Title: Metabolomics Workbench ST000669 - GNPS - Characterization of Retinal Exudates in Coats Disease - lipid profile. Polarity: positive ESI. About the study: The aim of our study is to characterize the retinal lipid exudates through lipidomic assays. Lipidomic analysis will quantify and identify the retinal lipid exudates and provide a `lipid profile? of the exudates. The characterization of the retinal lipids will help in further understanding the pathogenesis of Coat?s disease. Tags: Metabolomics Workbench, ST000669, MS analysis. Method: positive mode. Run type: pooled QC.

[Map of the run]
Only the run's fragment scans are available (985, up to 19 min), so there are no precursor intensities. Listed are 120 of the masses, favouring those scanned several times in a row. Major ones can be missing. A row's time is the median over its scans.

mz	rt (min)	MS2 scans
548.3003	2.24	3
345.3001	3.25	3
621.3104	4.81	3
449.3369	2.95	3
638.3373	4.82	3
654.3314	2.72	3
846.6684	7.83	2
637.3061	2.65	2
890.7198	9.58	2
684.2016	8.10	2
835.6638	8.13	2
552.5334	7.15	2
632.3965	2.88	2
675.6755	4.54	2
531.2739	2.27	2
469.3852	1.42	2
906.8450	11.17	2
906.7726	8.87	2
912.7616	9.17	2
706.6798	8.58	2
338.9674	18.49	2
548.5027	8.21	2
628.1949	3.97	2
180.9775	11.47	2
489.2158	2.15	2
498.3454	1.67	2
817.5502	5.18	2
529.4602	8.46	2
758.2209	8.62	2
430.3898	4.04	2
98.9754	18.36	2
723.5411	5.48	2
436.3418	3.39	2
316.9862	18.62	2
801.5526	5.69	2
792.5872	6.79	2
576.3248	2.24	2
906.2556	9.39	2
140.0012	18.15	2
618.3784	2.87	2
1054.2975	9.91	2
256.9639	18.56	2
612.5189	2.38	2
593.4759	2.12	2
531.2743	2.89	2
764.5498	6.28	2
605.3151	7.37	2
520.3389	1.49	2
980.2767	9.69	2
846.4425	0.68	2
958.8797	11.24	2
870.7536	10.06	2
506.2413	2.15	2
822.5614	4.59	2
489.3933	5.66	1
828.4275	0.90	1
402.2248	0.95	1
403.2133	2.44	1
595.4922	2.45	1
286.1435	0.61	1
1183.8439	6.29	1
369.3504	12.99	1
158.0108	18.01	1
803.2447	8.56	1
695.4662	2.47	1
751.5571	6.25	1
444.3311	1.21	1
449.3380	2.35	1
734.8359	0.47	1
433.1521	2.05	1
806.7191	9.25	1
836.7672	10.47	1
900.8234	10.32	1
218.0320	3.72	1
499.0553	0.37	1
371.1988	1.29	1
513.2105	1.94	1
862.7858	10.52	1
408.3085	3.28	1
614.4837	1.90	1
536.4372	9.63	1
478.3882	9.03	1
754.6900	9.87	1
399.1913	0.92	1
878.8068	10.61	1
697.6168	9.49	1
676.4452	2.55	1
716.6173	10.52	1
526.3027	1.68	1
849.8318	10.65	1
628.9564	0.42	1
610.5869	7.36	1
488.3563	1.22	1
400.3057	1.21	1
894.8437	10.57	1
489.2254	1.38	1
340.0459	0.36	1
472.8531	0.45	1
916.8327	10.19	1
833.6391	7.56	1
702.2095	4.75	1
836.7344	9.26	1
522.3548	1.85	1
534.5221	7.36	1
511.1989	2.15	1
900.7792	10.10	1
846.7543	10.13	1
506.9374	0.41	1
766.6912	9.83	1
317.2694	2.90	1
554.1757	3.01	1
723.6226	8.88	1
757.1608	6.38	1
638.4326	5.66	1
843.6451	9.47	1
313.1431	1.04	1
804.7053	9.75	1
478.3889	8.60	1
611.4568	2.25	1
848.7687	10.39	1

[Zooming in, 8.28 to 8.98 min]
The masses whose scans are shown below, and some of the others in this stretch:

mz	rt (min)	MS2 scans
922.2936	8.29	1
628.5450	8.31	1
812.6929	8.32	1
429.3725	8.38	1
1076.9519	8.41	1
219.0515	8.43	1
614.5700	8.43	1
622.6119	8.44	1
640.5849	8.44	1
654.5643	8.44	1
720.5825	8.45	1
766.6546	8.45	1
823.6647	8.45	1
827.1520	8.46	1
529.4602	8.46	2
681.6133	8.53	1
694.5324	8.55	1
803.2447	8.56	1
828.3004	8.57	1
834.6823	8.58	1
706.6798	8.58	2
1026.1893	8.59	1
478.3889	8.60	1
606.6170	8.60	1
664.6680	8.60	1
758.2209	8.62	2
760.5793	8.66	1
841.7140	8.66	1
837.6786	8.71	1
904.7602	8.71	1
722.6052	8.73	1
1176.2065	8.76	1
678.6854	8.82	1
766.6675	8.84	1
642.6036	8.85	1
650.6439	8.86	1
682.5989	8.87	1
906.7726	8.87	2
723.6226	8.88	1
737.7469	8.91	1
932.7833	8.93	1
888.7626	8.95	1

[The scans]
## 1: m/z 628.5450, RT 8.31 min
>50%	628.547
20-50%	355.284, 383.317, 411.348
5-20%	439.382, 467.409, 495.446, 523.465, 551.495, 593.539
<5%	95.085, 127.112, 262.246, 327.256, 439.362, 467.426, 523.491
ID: Ion formula C37H74NO6+; adduct and structure open. Estimated probability 1.00. Class: Glycerolipids.
Peak formulas, by exact mass:
- 95.085 C7H11+
- 127.112 C8H15O+
- 355.284 C21H39O4+
- 383.317 C23H43O4+
- 411.348 C25H47O4+
- 467.409 C29H55O4+
- 495.446 C34H57NO+•
- 628.547 C37H74NO6+ (precursor)

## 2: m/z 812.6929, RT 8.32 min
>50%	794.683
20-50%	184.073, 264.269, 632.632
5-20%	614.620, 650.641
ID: Ion C48H94NO8+, likely [M+H]+ of C48H93NO8; structure open. Estimated probability 1.00. Class: Sphingolipids.
Peak formulas, by exact mass:
- 264.269 C18H34N+
- 614.620 C42H80NO+
- 632.632 C42H82NO2+
- 650.641 C42H84NO3+
- 794.683 C48H92NO7+ (H2O lost)

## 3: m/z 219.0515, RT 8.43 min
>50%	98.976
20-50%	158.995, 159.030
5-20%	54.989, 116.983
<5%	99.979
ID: Likely metal adduct ion. Estimated probability 0.60.

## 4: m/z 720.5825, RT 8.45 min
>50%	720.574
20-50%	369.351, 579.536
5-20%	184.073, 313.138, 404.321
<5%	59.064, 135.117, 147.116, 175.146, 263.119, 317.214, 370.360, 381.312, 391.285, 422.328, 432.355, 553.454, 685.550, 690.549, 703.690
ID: Precursor loses H2O + NH3 to 685.550. By mass alone: 147.116 C11H15+.

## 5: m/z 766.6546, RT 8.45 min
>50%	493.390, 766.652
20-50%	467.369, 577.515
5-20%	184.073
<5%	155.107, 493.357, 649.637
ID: Tentative composition C46H88NO7+.
Peak formulas, by exact mass:
- 155.107 C9H15O2+
- 493.390 C30H53O5+
- 577.515 C37H69O4+
- 766.652 C46H88NO7+ (precursor)

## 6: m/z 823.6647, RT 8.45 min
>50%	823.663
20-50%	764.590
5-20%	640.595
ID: Ion C46H93N2NaO6P+, likely [M+Na]+ of C46H93N2O6P; structure open. Estimated probability 0.99. Class: Sphingolipids.
Peak formulas, by exact mass:
- 764.590 C43H84NNaO6P+ (C3H9N lost)
- 823.663 C46H93N2NaO6P+ (precursor)

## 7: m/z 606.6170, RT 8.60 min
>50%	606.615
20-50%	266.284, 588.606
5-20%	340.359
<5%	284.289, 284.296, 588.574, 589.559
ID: Ion formula C40H80NO2+; adduct and structure open. Estimated probability 1.00. Class: Sphingolipids.
Peak formulas, by exact mass:
- 266.284 C18H36N+
- 284.296 C18H38NO+
- 340.359 C22H46NO+
- 588.606 C40H78NO+ (H2O lost)
- 606.615 C40H80NO2+ (precursor)

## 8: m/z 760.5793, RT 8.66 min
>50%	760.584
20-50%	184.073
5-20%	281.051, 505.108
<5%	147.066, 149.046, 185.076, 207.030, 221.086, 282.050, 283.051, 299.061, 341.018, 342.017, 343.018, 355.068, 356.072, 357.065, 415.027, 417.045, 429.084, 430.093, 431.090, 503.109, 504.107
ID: Tentative composition C42H83NO8P+. A better scan would help confirm this.

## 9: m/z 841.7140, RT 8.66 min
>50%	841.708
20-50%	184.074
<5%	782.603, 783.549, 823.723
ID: Level 3: SM 44:2;O2 | C49H97N2O6P | [M+H]+.
Peak formulas, by exact mass:
- 184.074 C5H15NO4P+
- 841.708 C49H98N2O6P+ (precursor)

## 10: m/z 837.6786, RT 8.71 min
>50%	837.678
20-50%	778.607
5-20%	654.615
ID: [M+Na]+ of SM 42:1;O2, C47H95N2O6P. Estimated probability 0.94.
Peak formulas, by exact mass:
- 778.607 C44H86NNaO6P+ (C3H9N lost)
- 837.678 C47H95N2NaO6P+ (precursor)

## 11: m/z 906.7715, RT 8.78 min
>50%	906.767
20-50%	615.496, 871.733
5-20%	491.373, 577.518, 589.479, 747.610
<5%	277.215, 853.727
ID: Formula only (level 4): C55H100O8, [M+NH4]+.
Peak formulas, by exact mass:
- 277.215 C18H29O2+
- 491.373 C30H51O5+
- 577.518 C37H69O4+
- 589.479 C37H65O5+
- 747.610 C46H83O7+
- 853.727 C55H97O6+ (2 H2O + NH3 lost)
- 871.733 C55H99O7+ (H2O + NH3 lost)
- 906.767 C55H104NO8+ (precursor)

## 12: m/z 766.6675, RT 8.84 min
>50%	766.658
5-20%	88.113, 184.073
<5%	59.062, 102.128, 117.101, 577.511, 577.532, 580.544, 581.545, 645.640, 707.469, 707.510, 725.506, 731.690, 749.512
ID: By mass alone: 117.101 C5H13N2O+, 102.128 C6H16N+, 88.113 C5H14N+.

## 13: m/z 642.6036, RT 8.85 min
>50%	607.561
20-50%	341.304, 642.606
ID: Ion formula C39H80NO5+; adduct and structure open. A better scan would help confirm this.

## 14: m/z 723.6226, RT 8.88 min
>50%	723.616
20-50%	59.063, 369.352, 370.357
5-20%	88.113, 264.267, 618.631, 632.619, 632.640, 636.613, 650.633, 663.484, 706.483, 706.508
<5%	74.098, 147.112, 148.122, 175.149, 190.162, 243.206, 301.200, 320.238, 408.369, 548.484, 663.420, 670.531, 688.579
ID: By mass alone: 147.112 C6H15N2O2+, 88.113 C5H14N+, 74.098 C4H12N+.

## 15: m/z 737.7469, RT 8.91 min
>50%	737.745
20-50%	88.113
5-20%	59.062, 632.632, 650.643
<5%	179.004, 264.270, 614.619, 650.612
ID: Ranked ion formulas (unconfirmed): C47H97N2O3+ 0.24. By mass alone: 88.113 C5H14N+.

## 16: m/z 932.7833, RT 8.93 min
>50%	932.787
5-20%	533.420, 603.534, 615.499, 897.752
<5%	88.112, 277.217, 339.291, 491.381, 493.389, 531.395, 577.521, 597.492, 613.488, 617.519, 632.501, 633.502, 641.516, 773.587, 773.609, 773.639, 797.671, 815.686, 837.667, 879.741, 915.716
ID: Ion formula C57H106NO8+; adduct and structure open. Estimated probability 1.00. Class: Glycerolipids.
Peak formulas, by exact mass:
- 277.217 C18H29O2+
- 339.291 C21H39O3+
- 493.389 C30H53O5+
- 533.420 C33H57O5+
- 577.521 C37H69O4+
- 603.534 C39H71O4+
- 615.499 C39H67O5+
- 815.686 C55H91O4+
- 879.741 C57H99O6+ (2 H2O + NH3 lost)
- 897.752 C57H101O7+ (H2O + NH3 lost)
- 932.787 C57H106NO8+ (precursor)

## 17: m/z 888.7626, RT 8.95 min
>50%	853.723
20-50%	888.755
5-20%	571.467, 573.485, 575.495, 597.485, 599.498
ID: Ion C55H102NO7+, likely [M+NH4]+ of C55H98O7; structure open. Estimated probability 0.98. Class: Glycerolipids.
Peak formulas, by exact mass:
- 573.485 C37H65O4+
- 853.723 C55H97O6+ (H2O + NH3 lost)
- 888.755 C55H102NO7+ (precursor)

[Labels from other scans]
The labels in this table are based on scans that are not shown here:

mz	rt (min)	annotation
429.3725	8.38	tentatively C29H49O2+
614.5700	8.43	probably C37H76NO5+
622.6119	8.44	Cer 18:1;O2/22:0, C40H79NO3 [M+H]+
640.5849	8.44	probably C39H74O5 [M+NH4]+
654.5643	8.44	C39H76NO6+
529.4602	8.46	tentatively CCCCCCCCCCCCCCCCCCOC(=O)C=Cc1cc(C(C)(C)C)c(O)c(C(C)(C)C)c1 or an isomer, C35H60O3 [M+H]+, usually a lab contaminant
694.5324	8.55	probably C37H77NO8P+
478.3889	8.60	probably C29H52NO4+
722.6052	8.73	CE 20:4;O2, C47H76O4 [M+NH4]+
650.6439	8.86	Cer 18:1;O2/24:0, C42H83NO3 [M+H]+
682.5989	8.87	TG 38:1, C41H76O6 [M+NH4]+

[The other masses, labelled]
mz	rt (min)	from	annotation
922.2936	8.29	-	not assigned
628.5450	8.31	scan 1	C37H74NO6+
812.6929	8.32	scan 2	probably C48H93NO8 [M+H]+
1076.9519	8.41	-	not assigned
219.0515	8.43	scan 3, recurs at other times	probably a metal adduct ion (perhaps background, or a peak's tail)
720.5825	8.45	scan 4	not assigned
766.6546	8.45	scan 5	tentatively C46H88NO7+
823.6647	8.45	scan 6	probably C46H93N2O6P [M+Na]+
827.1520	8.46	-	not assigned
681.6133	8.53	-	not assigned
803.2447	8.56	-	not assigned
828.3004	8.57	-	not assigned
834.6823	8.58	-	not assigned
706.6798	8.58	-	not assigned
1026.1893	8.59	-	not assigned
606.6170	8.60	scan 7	C40H80NO2+
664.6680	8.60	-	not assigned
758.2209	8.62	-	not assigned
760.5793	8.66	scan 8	tentatively C42H83NO8P+
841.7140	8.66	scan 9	SM 44:2;O2, C49H97N2O6P [M+H]+
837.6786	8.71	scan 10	SM 42:1;O2, C47H95N2O6P [M+Na]+
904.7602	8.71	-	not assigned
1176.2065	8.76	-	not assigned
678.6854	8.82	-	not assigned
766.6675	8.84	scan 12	not assigned
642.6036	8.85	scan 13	probably C39H80NO5+
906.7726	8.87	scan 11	probably C55H100O8 [M+NH4]+
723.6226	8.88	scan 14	not assigned
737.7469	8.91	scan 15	not assigned
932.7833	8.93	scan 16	C57H106NO8+
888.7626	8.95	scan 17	probably C55H98O7 [M+NH4]+